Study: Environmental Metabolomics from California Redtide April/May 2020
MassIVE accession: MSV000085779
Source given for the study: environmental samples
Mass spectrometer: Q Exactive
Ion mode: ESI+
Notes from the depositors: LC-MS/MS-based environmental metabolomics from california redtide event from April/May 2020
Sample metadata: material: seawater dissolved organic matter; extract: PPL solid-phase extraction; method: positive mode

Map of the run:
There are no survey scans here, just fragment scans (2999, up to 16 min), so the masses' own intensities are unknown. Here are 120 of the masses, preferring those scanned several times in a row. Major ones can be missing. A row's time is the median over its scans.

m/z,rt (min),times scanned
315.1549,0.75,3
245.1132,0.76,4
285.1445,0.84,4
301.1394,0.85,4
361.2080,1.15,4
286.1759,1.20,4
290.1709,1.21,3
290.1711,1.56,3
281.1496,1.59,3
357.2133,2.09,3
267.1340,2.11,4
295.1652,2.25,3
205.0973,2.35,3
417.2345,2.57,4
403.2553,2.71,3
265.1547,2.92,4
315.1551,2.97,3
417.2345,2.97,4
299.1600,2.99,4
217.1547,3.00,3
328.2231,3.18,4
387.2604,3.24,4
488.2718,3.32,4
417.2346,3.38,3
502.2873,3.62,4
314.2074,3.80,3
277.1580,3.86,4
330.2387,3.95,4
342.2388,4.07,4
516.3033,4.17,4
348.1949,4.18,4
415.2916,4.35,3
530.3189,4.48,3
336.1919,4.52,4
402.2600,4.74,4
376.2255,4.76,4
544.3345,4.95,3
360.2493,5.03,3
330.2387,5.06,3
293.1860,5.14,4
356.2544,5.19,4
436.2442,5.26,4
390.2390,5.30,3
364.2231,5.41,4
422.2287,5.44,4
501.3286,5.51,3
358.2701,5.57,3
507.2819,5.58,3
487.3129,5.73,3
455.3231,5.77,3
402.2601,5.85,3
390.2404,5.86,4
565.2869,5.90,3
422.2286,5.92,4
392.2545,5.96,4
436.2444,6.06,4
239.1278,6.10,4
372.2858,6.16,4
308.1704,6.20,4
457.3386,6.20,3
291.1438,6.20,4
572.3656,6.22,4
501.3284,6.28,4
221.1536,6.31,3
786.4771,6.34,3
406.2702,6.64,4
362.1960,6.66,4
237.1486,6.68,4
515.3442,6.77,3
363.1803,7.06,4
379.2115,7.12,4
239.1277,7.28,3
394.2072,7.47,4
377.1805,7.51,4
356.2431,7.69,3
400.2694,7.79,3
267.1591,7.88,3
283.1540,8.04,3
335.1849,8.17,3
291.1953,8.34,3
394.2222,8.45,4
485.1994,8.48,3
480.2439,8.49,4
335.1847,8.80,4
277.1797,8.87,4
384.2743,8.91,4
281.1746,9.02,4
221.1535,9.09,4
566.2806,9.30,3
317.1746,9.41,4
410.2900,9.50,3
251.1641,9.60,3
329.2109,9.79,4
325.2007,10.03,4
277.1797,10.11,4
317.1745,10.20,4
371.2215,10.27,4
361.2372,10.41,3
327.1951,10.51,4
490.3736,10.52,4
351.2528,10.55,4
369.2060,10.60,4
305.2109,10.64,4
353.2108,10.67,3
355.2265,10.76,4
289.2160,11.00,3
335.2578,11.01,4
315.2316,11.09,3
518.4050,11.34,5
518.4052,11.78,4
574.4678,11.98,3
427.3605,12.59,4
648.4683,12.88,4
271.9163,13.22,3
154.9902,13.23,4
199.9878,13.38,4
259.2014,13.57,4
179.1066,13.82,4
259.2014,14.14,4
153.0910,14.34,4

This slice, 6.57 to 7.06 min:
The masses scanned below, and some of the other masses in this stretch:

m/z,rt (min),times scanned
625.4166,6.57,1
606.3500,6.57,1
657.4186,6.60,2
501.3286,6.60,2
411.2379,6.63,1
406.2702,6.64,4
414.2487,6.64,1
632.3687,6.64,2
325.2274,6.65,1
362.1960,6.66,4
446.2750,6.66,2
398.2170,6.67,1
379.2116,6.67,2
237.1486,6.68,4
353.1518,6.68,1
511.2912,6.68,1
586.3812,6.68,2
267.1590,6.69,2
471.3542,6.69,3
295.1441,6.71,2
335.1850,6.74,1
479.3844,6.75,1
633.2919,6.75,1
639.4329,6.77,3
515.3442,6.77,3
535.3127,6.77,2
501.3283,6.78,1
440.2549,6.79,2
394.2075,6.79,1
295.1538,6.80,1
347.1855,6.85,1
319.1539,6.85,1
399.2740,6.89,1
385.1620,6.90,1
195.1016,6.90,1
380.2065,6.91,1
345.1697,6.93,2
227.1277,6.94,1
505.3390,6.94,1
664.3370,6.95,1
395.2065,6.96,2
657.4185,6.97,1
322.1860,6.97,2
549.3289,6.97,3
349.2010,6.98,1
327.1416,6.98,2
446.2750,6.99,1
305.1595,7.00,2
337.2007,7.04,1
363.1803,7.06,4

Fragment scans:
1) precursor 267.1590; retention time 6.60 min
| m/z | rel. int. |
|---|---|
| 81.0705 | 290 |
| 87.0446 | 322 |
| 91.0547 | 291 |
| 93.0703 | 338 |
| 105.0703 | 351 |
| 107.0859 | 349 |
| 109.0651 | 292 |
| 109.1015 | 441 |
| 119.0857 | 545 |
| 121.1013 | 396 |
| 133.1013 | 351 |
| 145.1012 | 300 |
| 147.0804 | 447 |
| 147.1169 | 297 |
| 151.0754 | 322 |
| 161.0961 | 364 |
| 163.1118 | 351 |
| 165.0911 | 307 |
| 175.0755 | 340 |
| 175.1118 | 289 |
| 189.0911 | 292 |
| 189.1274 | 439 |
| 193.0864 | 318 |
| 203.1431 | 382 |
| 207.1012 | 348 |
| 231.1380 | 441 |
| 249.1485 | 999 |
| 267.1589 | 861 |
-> The ion is C15H23O4+.
Peak assignments: 81.0705 C6H9+; 87.0446 C4H7O2+; 91.0547 C7H7+; 93.0703 C7H9+; 105.0703 C8H9+; 107.0859 C8H11+; 109.0651 C7H9O+; 109.1015 C8H13+; 119.0857 C9H11+; 121.1013 C9H13+; 133.1013 C10H13+; 145.1012 C11H13+; 147.0804 C10H11O+; 147.1169 C11H15+; 151.0754 C9H11O2+; 161.0961 C11H13O+; 163.1118 C11H15O+; 165.0911 C10H13O2+; 175.1118 C12H15O+ (loss of C3H8O3); 189.0911 C12H13O2+; 189.1274 C13H17O+ (loss of C2H6O3); 193.0864 C11H13O3+ (loss of C4H10O); 203.1431 C14H19O+ (loss of CH2O2 + H2O); 207.1012 C12H15O3+ (loss of C3H8O); 231.1380 C15H19O2+ (loss of 2 H2O); 249.1485 C15H21O3+ (loss of H2O); 267.1589 C15H23O4+ (precursor)

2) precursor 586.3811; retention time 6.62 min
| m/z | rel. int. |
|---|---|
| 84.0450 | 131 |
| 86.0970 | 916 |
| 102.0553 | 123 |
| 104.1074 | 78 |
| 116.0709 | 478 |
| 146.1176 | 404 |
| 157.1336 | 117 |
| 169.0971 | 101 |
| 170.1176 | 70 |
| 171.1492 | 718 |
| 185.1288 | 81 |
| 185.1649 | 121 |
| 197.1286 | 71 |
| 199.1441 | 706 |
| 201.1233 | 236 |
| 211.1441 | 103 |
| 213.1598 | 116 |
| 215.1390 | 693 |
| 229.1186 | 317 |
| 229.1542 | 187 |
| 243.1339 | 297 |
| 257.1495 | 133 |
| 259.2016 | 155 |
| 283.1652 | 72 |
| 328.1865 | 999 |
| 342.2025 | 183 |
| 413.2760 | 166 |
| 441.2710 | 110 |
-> Likely formula C28H51N5O8 ([M+H]+, ion C28H52N5O8+). Likely class: Carboxylic acids and derivatives.
Peak assignments: 84.0450 C4H6NO+; 86.0970 C5H12N+; 102.0553 C4H8NO2+; 104.1074 C5H14NO+; 116.0709 C5H10NO2+; 146.1176 C7H16NO2+; 157.1336 C8H17N2O+; 169.0971 C8H13N2O2+; 170.1176 C9H16NO2+; 171.1492 C9H19N2O+; 185.1288 C9H17N2O2+; 185.1649 C10H21N2O+; 197.1286 C10H17N2O2+; 199.1441 C10H19N2O2+; 201.1233 C9H17N2O3+; 211.1441 C11H19N2O2+; 213.1598 C11H21N2O2+; 215.1390 C10H19N2O3+; 229.1186 C10H17N2O4+; 229.1542 C11H21N2O3+; 243.1339 C11H19N2O4+; 257.1495 C12H21N2O4+; 259.2016 C13H27N2O3+; 283.1652 C14H23N2O4+; 328.1865 C15H26N3O5+; 342.2025 C16H28N3O5+; 413.2760 C20H37N4O5+; 441.2710 C21H37N4O6+

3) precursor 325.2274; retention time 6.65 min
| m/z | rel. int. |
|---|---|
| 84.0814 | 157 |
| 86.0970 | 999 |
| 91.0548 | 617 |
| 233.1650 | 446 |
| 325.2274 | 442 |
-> [M]+, C21H29N2O, CC[N+](CC)(CC(=O)Nc1c(C)cccc1C)Cc1ccccc1, Denatonium [level 2].
Peak assignments: 84.0814 C5H10N+; 86.0970 C5H12N+; 91.0548 C7H7+ benzyl/tropylium; 233.1650 C14H21N2O+ (loss of C7H8); 325.2274 C21H29N2O+ (precursor)

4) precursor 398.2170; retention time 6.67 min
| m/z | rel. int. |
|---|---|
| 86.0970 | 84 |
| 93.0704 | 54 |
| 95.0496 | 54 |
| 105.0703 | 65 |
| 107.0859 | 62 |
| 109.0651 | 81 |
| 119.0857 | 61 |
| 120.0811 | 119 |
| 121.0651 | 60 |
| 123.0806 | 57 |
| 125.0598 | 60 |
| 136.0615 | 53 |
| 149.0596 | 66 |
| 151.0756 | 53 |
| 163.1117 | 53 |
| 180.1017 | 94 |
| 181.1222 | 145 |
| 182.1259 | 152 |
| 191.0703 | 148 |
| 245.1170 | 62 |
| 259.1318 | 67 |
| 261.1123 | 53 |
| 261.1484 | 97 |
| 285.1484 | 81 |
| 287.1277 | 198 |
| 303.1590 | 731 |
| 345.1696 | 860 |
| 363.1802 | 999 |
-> Likely formula C20H28O7 ([M+NH4]+, ion C20H32NO7+).
Peak assignments: 93.0704 C7H9+; 95.0496 C6H7O+; 105.0703 C8H9+; 107.0859 C8H11+; 109.0651 C7H9O+; 119.0857 C9H11+; 121.0651 C8H9O+; 123.0806 C8H11O+; 125.0598 C7H9O2+; 149.0596 C9H9O2+; 151.0756 C9H11O2+; 163.1117 C11H15O+; 180.1017 C10H14NO2+; 181.1222 C11H17O2+; 191.0703 C11H11O3+; 261.1484 C16H21O3+; 285.1484 C18H21O3+; 287.1277 C17H19O4+; 303.1590 C18H23O4+; 345.1696 C20H25O5+ (loss of 2 H2O + NH3); 363.1802 C20H27O6+ (loss of H2O + NH3)

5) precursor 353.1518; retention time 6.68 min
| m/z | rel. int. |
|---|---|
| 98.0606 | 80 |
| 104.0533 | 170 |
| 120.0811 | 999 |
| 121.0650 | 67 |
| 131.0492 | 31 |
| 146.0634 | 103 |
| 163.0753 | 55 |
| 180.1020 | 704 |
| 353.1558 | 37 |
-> Likely formula C17H24N2O4S ([M+H]+, ion C17H25N2O4S+). Likely class: Carboxylic acids and derivatives.
Peak assignments: 98.0606 C5H8NO+; 104.0533 C4H10NS+; 120.0811 C8H10N+; 121.0650 C8H9O+; 146.0634 C6H12NOS+; 163.0753 C10H11O2+; 180.1020 C10H14NO2+; 353.1558 C17H25N2O4S+ (precursor)
Structure candidates for C17H24N2O4S [M+H]+, most likely first: COC(=O)C(Cc1ccccc1)NC(=O)C(CCSC)NC(C)=O (in silico): 0.23; none of these: 0.77

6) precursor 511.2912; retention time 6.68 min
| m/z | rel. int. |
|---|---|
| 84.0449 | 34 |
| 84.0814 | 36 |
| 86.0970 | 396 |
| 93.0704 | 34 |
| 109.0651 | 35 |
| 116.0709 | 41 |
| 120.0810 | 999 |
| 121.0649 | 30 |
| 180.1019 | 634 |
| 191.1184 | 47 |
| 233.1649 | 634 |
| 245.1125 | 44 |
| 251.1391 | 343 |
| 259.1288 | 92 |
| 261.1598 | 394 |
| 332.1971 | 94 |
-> Likely formula C28H38N4O5 ([M+H]+, ion C28H39N4O5+). Likely class: Polypeptides.
Peak assignments: 86.0970 C5H12N+; 116.0709 C5H10NO2+; 120.0810 C8H10N+; 180.1019 C10H14NO2+; 191.1184 C11H15N2O+; 233.1649 C14H21N2O+; 251.1391 C13H19N2O3+; 259.1288 C11H19N2O5+; 261.1598 C15H21N2O2+; 332.1971 C18H26N3O3+

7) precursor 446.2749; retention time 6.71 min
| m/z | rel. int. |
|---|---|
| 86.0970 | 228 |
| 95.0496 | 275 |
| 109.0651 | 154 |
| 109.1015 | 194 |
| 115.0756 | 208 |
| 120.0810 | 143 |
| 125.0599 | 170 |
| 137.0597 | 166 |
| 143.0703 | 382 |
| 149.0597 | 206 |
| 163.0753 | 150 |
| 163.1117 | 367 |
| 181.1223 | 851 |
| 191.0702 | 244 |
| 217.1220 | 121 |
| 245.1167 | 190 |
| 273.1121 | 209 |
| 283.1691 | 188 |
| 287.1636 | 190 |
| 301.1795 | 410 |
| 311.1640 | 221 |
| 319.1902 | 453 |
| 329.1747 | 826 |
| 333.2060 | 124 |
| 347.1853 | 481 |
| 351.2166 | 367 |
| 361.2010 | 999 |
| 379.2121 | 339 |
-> The ion is C22H40NO8+.
Peak assignments: 95.0496 C6H7O+; 109.0651 C7H9O+; 109.1015 C8H13+; 115.0756 C6H11O2+; 125.0599 C7H9O2+; 137.0597 C8H9O2+; 143.0703 C7H11O3+; 149.0597 C9H9O2+; 163.0753 C10H11O2+; 163.1117 C11H15O+; 181.1223 C11H17O2+; 191.0702 C11H11O3+; 217.1220 C14H17O2+; 245.1167 C15H17O3+; 283.1691 C19H23O2+; 301.1795 C19H25O3+; 319.1902 C19H27O4+; 329.1747 C20H25O4+; 333.2060 C20H29O4+; 347.1853 C20H27O5+; 351.2166 C20H31O5+; 361.2010 C21H29O5+; 379.2121 C21H31O6+

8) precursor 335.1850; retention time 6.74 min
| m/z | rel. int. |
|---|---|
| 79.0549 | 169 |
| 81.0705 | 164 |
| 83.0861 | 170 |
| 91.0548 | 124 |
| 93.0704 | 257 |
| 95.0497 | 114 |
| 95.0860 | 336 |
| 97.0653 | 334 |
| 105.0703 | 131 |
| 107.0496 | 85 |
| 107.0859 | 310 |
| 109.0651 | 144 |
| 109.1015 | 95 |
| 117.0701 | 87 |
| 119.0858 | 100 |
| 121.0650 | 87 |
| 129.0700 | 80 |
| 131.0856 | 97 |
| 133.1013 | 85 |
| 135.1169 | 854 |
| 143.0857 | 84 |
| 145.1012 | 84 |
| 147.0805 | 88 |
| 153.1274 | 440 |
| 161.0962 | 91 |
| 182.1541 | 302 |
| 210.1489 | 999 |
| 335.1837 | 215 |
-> The ion is C19H27O5+.
Peak assignments: 79.0549 C6H7+; 81.0705 C6H9+; 83.0861 C6H11+; 91.0548 C7H7+; 93.0704 C7H9+; 95.0497 C6H7O+; 95.0860 C7H11+; 97.0653 C6H9O+; 105.0703 C8H9+; 107.0496 C7H7O+; 107.0859 C8H11+; 109.0651 C7H9O+; 109.1015 C8H13+; 117.0701 C9H9+; 119.0858 C9H11+; 121.0650 C8H9O+; 129.0700 C10H9+; 131.0856 C10H11+; 133.1013 C10H13+; 135.1169 C10H15+; 143.0857 C11H11+; 145.1012 C11H13+; 147.0805 C10H11O+; 153.1274 C10H17O+; 161.0962 C11H13O+; 335.1837 C19H27O5+ (precursor)

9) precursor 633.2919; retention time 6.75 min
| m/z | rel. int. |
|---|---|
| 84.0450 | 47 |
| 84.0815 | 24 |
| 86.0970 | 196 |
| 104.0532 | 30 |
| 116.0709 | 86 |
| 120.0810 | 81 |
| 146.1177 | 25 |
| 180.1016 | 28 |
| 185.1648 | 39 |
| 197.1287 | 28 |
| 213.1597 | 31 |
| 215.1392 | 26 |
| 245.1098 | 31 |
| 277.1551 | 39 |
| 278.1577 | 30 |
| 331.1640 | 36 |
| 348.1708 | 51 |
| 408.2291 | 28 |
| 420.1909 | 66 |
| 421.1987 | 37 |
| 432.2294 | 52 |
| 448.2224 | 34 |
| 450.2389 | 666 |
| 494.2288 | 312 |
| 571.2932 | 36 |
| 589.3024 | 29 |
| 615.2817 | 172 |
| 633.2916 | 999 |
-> Likely formula C34H40N4O8 ([M+H]+, ion C34H41N4O8+). Likely class: Tetrapyrroles and derivatives. A better scan would help confirm this.
Peak assignments: 84.0450 C4H6NO+; 86.0970 C5H12N+; 116.0709 C5H10NO2+; 120.0810 C8H10N+; 180.1016 C10H14NO2+; 185.1648 C10H21N2O+; 197.1287 C10H17N2O2+; 213.1597 C11H21N2O2+; 245.1098 C5H17N4O7+; 277.1551 C15H21N2O3+; 348.1708 C21H22N3O2+; 408.2291 C24H30N3O3+; 421.1987 C21H29N2O7+; 432.2294 C26H30N3O3+; 448.2224 C26H30N3O4+; 450.2389 C26H32N3O4+; 494.2288 C27H32N3O6+; 571.2932 C33H39N4O5+ (loss of CH2O3); 589.3024 C33H41N4O6+ (loss of CO2); 615.2817 C34H39N4O7+ (loss of H2O); 633.2916 C34H41N4O8+ (precursor)

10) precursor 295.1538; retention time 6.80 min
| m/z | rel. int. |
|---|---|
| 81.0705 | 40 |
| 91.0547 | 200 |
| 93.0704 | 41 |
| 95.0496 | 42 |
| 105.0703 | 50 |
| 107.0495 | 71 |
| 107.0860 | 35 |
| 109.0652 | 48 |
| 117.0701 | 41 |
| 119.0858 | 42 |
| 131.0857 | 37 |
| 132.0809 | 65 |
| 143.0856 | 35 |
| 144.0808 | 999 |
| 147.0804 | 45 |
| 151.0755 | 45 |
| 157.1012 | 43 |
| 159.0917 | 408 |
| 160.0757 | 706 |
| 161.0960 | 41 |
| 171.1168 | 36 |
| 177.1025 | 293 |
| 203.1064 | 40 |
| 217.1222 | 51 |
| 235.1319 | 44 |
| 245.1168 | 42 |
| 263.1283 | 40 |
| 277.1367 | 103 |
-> Ion formula probably C16H23O5+. A better scan would help confirm this. Much of the strong signal is not assigned to this ion.

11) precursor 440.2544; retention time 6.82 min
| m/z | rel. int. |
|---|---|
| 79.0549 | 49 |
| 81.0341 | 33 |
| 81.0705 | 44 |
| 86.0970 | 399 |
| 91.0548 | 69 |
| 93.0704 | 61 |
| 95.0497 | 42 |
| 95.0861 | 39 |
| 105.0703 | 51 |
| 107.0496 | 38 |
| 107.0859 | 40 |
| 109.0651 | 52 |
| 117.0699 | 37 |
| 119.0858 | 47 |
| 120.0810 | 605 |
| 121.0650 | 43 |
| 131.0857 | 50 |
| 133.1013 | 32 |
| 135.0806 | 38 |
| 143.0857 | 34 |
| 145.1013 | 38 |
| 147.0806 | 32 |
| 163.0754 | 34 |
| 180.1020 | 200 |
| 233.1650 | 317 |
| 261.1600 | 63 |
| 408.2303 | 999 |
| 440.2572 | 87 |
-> Ion formula probably C25H34N3O4+. The call may need more than this one scan.
Peak assignments: 79.0549 C6H7+; 81.0705 C6H9+; 86.0970 C5H12N+; 91.0548 C7H7+; 93.0704 C7H9+; 95.0497 C6H7O+; 105.0703 C8H9+; 107.0859 C8H11+; 109.0651 C7H9O+; 119.0858 C9H11+; 120.0810 C8H10N+; 121.0650 C8H9O+; 131.0857 C10H11+; 180.1020 C10H14NO2+; 233.1650 C14H21N2O+; 261.1600 C15H21N2O2+; 440.2572 C25H34N3O4+ (precursor)

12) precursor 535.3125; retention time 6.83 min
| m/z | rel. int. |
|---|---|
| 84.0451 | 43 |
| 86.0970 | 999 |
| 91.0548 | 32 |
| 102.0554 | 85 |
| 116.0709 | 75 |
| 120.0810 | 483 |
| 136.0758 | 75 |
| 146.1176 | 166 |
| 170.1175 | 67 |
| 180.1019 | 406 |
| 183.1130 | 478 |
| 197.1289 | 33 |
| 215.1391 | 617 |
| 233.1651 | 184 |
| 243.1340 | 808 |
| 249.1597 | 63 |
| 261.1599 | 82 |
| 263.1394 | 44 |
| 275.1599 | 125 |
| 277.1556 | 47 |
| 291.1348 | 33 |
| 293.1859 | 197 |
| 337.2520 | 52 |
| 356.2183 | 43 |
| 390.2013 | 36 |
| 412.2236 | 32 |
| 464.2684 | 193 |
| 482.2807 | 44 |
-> Likely formula C27H42N4O7 ([M+H]+, ion C27H43N4O7+).
Peak assignments: 84.0451 C4H6NO+; 86.0970 C5H12N+; 102.0554 C4H8NO2+; 116.0709 C5H10NO2+; 120.0810 C8H10N+; 136.0758 C8H10NO+; 146.1176 C7H16NO2+; 170.1175 C9H16NO2+; 180.1019 C10H14NO2+; 183.1130 C9H15N2O2+; 215.1391 C10H19N2O3+; 233.1651 C14H21N2O+; 243.1340 C11H19N2O4+; 249.1597 C14H21N2O2+; 261.1599 C15H21N2O2+; 263.1394 C14H19N2O3+; 275.1599 C12H23N2O5+; 277.1556 C15H21N2O3+; 293.1859 C16H25N2O3+; 356.2183 C17H30N3O5+

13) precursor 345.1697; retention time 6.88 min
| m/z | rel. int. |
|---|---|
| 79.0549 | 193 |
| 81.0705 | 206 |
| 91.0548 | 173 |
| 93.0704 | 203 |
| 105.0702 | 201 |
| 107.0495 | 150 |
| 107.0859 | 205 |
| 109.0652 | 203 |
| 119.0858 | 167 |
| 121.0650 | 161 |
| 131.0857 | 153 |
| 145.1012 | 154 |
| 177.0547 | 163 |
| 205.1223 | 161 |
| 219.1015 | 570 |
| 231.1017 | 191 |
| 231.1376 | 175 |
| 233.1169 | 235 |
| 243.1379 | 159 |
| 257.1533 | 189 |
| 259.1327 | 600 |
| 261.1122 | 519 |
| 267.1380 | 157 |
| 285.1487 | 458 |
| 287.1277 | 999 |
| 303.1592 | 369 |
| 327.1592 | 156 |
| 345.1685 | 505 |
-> The ion is C20H25O5+.
Peak assignments: 79.0549 C6H7+; 81.0705 C6H9+; 91.0548 C7H7+; 93.0704 C7H9+; 105.0702 C8H9+; 107.0495 C7H7O+; 107.0859 C8H11+; 109.0652 C7H9O+; 119.0858 C9H11+; 121.0650 C8H9O+; 131.0857 C10H11+; 145.1012 C11H13+; 177.0547 C10H9O3+; 205.1223 C13H17O2+; 219.1015 C13H15O3+; 231.1017 C14H15O3+; 231.1376 C15H19O2+; 233.1169 C14H17O3+; 243.1379 C16H19O2+; 257.1533 C17H21O2+ (loss of C3H4O3); 259.1327 C16H19O3+ (loss of C4H6O2); 261.1122 C15H17O4+ (loss of C5H8O); 267.1380 C18H19O2+ (loss of C2H6O3); 285.1487 C18H21O3+ (loss of C2H4O2); 287.1277 C17H19O4+ (loss of C3H6O); 303.1592 C18H23O4+ (loss of C2H2O); 327.1592 C20H23O4+ (loss of H2O); 345.1685 C20H25O5+ (precursor)

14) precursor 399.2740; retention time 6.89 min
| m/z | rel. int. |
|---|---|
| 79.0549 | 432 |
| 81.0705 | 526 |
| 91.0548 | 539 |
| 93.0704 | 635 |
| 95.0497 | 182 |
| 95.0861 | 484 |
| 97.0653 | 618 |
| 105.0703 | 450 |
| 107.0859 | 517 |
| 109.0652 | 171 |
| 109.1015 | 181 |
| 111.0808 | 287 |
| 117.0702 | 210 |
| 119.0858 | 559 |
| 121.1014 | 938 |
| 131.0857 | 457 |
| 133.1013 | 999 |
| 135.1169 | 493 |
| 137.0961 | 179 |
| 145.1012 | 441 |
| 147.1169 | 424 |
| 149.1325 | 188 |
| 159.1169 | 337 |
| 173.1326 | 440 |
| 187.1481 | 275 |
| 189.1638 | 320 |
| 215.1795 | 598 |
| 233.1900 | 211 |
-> Fragments with one fitting formula: 173.1326 C13H17+, 159.1169 C12H15+, 149.1325 C11H17+, 147.1169 C11H15+, 145.1012 C11H13+, 137.0961 C9H13O+, 135.1169 C10H15+, 133.1013 C10H13+, 131.0857 C10H11+, 121.1014 C9H13+, 119.0858 C9H11+, 117.0702 C9H9+, 111.0808 C7H11O+, 109.1015 C8H13+, 109.0652 C7H9O+, 107.0859 C8H11+, 105.0703 C8H9+, 97.0653 C6H9O+, 95.0861 C7H11+, 95.0497 C6H7O+, 93.0704 C7H9+, 91.0548 C7H7+.

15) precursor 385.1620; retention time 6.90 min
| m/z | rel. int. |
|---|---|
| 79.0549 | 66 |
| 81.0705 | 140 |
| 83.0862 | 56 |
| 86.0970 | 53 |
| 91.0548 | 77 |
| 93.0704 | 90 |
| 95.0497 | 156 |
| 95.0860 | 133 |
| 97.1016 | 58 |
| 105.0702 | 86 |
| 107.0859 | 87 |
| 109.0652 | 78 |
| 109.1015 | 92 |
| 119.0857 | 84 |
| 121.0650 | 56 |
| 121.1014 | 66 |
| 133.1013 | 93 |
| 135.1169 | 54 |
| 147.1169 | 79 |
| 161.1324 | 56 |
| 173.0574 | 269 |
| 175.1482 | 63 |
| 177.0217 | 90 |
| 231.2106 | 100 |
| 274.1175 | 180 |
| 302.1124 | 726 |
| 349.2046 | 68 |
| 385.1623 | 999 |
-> Likely formula C20H26O6 ([M+Na]+, ion C20H26NaO6+).
Peak assignments: 79.0549 C6H7+; 81.0705 C6H9+; 83.0862 C6H11+; 91.0548 C7H7+; 93.0704 C7H9+; 95.0497 C6H7O+; 95.0860 C7H11+; 97.1016 C7H13+; 105.0702 C8H9+; 107.0859 C8H11+; 109.0652 C7H9O+; 109.1015 C8H13+; 119.0857 C9H11+; 121.0650 C8H9O+; 121.1014 C9H13+; 133.1013 C10H13+; 135.1169 C10H15+; 147.1169 C11H15+; 161.1324 C12H17+; 173.0574 C9H10NaO2+; 175.1482 C13H19+; 274.1175 C14H19NaO4+•; 302.1124 C15H19NaO5+•; 385.1623 C20H26NaO6+ (precursor)

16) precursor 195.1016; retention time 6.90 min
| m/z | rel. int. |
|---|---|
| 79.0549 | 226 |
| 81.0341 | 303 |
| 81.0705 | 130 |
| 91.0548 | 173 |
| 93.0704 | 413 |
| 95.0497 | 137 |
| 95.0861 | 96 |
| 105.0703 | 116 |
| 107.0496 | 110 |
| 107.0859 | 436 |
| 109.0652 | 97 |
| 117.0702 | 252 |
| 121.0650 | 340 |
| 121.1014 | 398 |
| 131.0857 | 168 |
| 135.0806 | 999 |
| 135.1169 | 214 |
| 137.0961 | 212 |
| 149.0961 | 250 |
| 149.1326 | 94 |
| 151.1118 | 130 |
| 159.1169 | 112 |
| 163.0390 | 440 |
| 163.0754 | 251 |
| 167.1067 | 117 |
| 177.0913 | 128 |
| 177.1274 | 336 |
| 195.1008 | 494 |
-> The ion is C11H15O3+.
Peak assignments: 79.0549 C6H7+; 81.0341 C5H5O+; 81.0705 C6H9+; 91.0548 C7H7+; 93.0704 C7H9+; 95.0497 C6H7O+; 95.0861 C7H11+; 105.0703 C8H9+ (loss of C3H6O3); 107.0496 C7H7O+ (loss of C4H8O2); 107.0859 C8H11+ (loss of C3H4O3); 109.0652 C7H9O+ (loss of C4H6O2); 117.0702 C9H9+ (loss of C2H6O3); 121.0650 C8H9O+ (loss of C3H6O2); 121.1014 C9H13+ (loss of C2H2O3); 131.0857 C10H11+ (loss of CH2O2 + H2O); 135.0806 C9H11O+ (loss of C2H4O2); 137.0961 C9H13O+ (loss of C2H2O2); 149.0961 C10H13O+ (loss of CH2O2); 151.1118 C10H15O+ (loss of CO2); 163.0754 C10H11O2+ (loss of CH4O); 167.1067 C10H15O2+ (loss of CO); 177.0913 C11H13O2+ (loss of H2O); 195.1008 C11H15O3+ (precursor)

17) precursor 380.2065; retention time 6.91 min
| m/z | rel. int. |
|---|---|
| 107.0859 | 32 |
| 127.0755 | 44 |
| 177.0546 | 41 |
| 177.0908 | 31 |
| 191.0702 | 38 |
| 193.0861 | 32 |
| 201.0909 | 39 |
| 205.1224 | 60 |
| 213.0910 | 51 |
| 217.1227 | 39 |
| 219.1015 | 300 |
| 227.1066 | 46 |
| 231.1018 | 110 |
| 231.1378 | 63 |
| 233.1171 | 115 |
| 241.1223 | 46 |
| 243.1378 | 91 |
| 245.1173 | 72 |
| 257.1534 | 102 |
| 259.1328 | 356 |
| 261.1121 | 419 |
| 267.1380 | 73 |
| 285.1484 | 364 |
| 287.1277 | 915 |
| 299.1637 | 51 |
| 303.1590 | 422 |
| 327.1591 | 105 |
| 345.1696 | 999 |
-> Comes out with scan 15, and the two masses fit one molecule, C20H26O6, as [M+Na]+ there and [M+NH4]+ here. That would make the ion C20H30NO6+.
Peak assignments: 127.0755 C7H11O2+; 177.0546 C10H9O3+; 205.1224 C13H17O2+; 219.1015 C13H15O3+; 231.1018 C14H15O3+; 231.1378 C15H19O2+; 233.1171 C14H17O3+; 243.1378 C16H19O2+; 245.1173 C15H17O3+; 257.1534 C17H21O2+; 259.1328 C16H19O3+; 261.1121 C15H17O4+; 267.1380 C18H19O2+; 285.1484 C18H21O3+; 287.1277 C17H19O4+; 299.1637 C19H23O3+; 303.1590 C18H23O4+ (loss of C2H7NO2); 327.1591 C20H23O4+ (loss of 2 H2O + NH3); 345.1696 C20H25O5+ (loss of H2O + NH3)

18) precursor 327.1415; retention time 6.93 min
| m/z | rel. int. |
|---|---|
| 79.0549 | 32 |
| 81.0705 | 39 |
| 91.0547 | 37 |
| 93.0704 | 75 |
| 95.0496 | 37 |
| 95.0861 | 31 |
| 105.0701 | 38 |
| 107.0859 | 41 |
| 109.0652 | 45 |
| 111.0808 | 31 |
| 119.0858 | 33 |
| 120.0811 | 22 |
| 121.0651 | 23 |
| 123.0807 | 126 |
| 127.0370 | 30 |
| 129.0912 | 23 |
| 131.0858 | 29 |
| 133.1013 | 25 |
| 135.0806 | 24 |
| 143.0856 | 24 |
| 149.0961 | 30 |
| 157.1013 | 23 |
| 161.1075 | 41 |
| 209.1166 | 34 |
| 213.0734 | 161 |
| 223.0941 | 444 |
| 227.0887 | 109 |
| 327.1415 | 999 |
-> Likely formula C14H24O7 ([M+Na]+, ion C14H24NaO7+). Another ion of the same compound would help confirm this.
Peak assignments: 79.0549 C6H7+; 81.0705 C6H9+; 91.0547 C7H7+; 93.0704 C7H9+; 95.0496 C6H7O+; 95.0861 C7H11+; 105.0701 C8H9+; 107.0859 C8H11+; 109.0652 C7H9O+; 111.0808 C7H11O+; 119.0858 C9H11+; 121.0651 C8H9O+; 123.0807 C8H11O+; 127.0370 C4H8NaO3+; 129.0912 C7H13O2+; 131.0858 C10H11+; 133.1013 C10H13+; 135.0806 C9H11O+; 143.0856 C11H11+; 149.0961 C10H13O+; 157.1013 C12H13+; 209.1166 C12H17O3+; 213.0734 C8H14NaO5+; 223.0941 C10H16NaO4+; 227.0887 C9H16NaO5+; 327.1415 C14H24NaO7+ (precursor)

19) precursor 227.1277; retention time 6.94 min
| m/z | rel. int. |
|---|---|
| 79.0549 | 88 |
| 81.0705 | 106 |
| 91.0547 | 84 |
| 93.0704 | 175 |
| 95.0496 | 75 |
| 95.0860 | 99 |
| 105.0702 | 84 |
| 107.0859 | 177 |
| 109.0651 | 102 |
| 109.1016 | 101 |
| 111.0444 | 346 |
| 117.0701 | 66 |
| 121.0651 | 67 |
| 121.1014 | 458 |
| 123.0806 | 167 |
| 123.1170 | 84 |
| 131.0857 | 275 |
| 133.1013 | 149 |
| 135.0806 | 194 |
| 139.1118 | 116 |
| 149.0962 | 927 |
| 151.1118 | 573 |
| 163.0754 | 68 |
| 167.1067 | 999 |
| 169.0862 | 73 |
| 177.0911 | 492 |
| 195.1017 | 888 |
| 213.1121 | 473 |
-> Likely formula C12H18O4 ([M+H]+, ion C12H19O4+).
Peak assignments: 79.0549 C6H7+; 81.0705 C6H9+; 91.0547 C7H7+; 93.0704 C7H9+; 95.0496 C6H7O+; 95.0860 C7H11+; 105.0702 C8H9+; 107.0859 C8H11+; 109.0651 C7H9O+; 109.1016 C8H13+; 111.0444 C6H7O2+; 117.0701 C9H9+; 121.0651 C8H9O+; 121.1014 C9H13+; 123.0806 C8H11O+; 123.1170 C9H15+; 131.0857 C10H11+; 133.1013 C10H13+ (loss of C2H6O4); 135.0806 C9H11O+ (loss of C3H8O3); 139.1118 C9H15O+ (loss of C3H4O3); 149.0962 C10H13O+ (loss of C2H6O3); 151.1118 C10H15O+ (loss of C2H4O3); 163.0754 C10H11O2+; 167.1067 C10H15O2+ (loss of C2H4O2); 169.0862 C9H13O3+ (loss of C3H6O); 177.0911 C11H13O2+; 195.1017 C11H15O3+ (loss of CH4O); 213.1121 C11H17O4+ (loss of CH2)

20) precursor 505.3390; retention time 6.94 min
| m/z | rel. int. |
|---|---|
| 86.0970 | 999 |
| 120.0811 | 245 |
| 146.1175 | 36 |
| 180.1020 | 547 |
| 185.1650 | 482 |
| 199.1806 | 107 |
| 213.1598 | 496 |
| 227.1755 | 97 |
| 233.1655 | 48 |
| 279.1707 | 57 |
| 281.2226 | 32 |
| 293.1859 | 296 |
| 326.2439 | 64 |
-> Likely formula C27H44N4O5 ([M+H]+, ion C27H45N4O5+). Likely class: Polypeptides.
Peak assignments: 86.0970 C5H12N+; 120.0811 C8H10N+; 180.1020 C10H14NO2+; 185.1650 C10H21N2O+; 199.1806 C11H23N2O+; 213.1598 C11H21N2O2+; 227.1755 C12H23N2O2+; 233.1655 C14H21N2O+; 279.1707 C15H23N2O3+; 293.1859 C16H25N2O3+; 326.2439 C17H32N3O3+
Structure candidates for C27H44N4O5 [M+H]+, most likely first: COC(=O)C(Cc1ccccc1)NC(=O)C(CC(C)C)NC(=O)C(CC(C)C)NC(=O)C(N)C(C)C (in silico): 0.06; COC(=O)C(Cc1ccccc1)NC(=O)C(CC(C)C)NC(=O)C(NC(=O)C(N)CC(C)C)C(C)C (in silico): 0.04; none of these: 0.90

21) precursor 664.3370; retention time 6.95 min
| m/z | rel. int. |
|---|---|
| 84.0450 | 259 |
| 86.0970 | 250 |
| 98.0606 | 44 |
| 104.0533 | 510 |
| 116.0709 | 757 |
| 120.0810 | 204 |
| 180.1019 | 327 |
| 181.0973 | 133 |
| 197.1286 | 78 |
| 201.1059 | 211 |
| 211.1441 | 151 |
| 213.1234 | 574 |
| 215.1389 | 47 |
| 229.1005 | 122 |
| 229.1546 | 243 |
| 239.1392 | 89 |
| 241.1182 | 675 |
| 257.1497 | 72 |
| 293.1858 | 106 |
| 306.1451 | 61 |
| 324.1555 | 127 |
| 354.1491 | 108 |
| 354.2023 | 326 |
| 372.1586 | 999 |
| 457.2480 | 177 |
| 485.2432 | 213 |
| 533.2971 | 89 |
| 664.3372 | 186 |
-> Likely formula C32H49N5O8S ([M+H]+, ion C32H50N5O8S+). Likely class: Polypeptides.
Peak assignments: 84.0450 C4H6NO+; 86.0970 C5H12N+; 98.0606 C5H8NO+; 104.0533 C4H10NS+; 116.0709 C5H10NO2+; 120.0810 C8H10N+; 180.1019 C10H14NO2+; 181.0973 C9H13N2O2+; 197.1286 C10H17N2O2+; 201.1059 C9H17N2OS+; 211.1441 C11H19N2O2+; 213.1234 C10H17N2O3+; 215.1389 C10H19N2O3+; 229.1546 C11H21N2O3+; 239.1392 C12H19N2O3+; 241.1182 C11H17N2O4+; 257.1497 C12H21N2O4+; 293.1858 C16H25N2O3+; 306.1451 C15H20N3O4+; 324.1555 C15H22N3O5+; 354.2023 C17H28N3O5+; 372.1586 C16H26N3O5S+; 533.2971 C27H41N4O7+; 664.3372 C32H50N5O8S+ (precursor)

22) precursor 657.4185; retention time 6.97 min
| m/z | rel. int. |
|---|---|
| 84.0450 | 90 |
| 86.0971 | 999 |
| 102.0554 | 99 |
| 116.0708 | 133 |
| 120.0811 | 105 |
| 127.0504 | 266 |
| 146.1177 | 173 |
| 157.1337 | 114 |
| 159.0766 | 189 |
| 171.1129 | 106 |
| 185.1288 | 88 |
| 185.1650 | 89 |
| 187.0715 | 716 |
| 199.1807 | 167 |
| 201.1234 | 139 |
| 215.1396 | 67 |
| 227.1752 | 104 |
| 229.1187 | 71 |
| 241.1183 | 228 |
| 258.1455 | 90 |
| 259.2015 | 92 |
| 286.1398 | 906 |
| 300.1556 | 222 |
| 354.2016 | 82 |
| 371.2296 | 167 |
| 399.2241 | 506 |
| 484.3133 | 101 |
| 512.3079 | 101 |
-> Likely formula C31H56N6O9 ([M+H]+, ion C31H57N6O9+). Likely class: Polypeptides.
Peak assignments: 84.0450 C4H6NO+; 86.0971 C5H12N+; 102.0554 C4H8NO2+; 116.0708 C5H10NO2+; 120.0811 C8H10N+; 127.0504 C5H7N2O2+; 146.1177 C7H16NO2+; 157.1337 C8H17N2O+; 159.0766 C6H11N2O3+; 171.1129 C8H15N2O2+; 185.1288 C9H17N2O2+; 185.1650 C10H21N2O+; 187.0715 C7H11N2O4+; 199.1807 C11H23N2O+; 201.1234 C9H17N2O3+; 215.1396 C10H19N2O3+; 227.1752 C12H23N2O2+; 229.1187 C10H17N2O4+; 241.1183 C11H17N2O4+; 258.1455 C11H20N3O4+; 259.2015 C13H27N2O3+; 286.1398 C12H20N3O5+; 300.1556 C13H22N3O5+; 371.2296 C17H31N4O5+; 399.2241 C18H31N4O6+; 484.3133 C23H42N5O6+; 512.3079 C24H42N5O7+

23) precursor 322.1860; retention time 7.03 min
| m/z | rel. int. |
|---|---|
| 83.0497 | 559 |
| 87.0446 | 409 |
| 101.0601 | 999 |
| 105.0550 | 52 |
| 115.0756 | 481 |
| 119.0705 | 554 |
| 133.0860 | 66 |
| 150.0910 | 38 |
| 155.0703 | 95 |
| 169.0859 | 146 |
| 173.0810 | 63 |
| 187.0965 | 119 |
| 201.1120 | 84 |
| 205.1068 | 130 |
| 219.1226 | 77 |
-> Appears at about the same time as scan 18, and the two masses fit one molecule, C14H24O7, as [M+Na]+ there and [M+NH4]+ here. The ion is then C14H28NO7+.
Peak assignments: 83.0497 C5H7O+; 87.0446 C4H7O2+; 101.0601 C5H9O2+; 105.0550 C4H9O3+; 115.0756 C6H11O2+; 119.0705 C5H11O3+; 133.0860 C6H13O3+; 155.0703 C8H11O3+; 169.0859 C9H13O3+; 173.0810 C8H13O4+; 187.0965 C9H15O4+; 201.1120 C10H17O4+; 205.1068 C9H17O5+; 219.1226 C10H19O5+
Structure candidates for C14H24O7 [M+NH4]+, most likely first: COC(=O)CC(C)OC(=O)CC(C)OC(=O)CC(C)OC: 0.14; CCC(CC(=O)OC(C)CC(=O)OC)OC(=O)CC(C)O (in silico): 0.03; none of these: 0.83

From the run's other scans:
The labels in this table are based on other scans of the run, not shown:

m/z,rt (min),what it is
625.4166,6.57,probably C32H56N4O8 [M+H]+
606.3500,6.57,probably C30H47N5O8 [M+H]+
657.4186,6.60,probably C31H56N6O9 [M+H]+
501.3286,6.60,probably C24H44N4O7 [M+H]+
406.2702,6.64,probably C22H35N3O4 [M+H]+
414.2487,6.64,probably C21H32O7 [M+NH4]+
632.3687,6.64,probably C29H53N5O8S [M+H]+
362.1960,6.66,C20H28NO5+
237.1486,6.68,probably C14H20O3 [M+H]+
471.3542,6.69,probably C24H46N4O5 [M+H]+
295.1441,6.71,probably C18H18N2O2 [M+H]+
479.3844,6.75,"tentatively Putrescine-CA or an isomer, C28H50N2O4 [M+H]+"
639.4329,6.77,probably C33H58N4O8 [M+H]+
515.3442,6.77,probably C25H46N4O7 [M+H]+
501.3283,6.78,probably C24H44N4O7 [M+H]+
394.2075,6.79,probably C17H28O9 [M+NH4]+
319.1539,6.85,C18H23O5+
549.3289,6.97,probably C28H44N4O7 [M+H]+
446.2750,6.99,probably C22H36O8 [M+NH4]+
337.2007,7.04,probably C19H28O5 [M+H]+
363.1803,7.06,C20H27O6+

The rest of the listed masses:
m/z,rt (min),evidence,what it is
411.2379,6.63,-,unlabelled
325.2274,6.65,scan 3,"putatively Denatonium, C21H29N2O [M]+, usually a lab contaminant"
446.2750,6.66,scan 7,C22H40NO8+
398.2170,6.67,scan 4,probably C20H28O7 [M+NH4]+
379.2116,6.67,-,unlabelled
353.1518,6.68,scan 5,probably C17H24N2O4S [M+H]+
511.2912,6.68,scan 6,probably C28H38N4O5 [M+H]+
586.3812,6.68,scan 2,probably C28H51N5O8 [M+H]+
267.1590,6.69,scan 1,C15H23O4+
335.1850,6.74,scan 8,C19H27O5+
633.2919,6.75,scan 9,probably C34H40N4O8 [M+H]+
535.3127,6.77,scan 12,probably C27H42N4O7 [M+H]+
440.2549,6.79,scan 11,tentatively C25H34N3O4+
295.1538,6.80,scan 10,tentatively C16H23O5+ (the spectrum may be mixed)
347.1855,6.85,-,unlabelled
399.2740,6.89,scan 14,unlabelled
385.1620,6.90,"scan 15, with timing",probably [M+Na]+ of the molecule that gives 380.2065 (C20H26O6)
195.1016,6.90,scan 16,C11H15O3+
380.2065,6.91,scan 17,probably C20H26O6 [M+NH4]+
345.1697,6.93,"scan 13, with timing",probably [M+H-H2O]+ of the molecule that gives 380.2065 (C20H26O6)
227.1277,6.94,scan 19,probably C12H18O4 [M+H]+
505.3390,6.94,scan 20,probably C27H44N4O5 [M+H]+
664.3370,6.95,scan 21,probably C32H49N5O8S [M+H]+
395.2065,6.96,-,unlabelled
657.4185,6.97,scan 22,probably C31H56N6O9 [M+H]+
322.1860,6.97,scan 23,probably C14H24O7 [M+NH4]+
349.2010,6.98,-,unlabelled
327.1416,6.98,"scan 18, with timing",probably [M+Na]+ of the molecule that gives 322.1860 (C14H24O7)
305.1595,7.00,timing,probably [M+H]+ of the molecule that gives 322.1860 (C14H24O7)

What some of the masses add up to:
- At 6.91 min, 3 masses probably come from one molecule, C20H26O6: 380.2065 [M+NH4]+, 385.1620 [M+Na]+ and 345.1697 [M+H-H2O]+.
- At 6.97 min, 3 masses probably come from one molecule, C14H24O7: 322.1860 [M+NH4]+, 305.1595 [M+H]+ and 327.1416 [M+Na]+.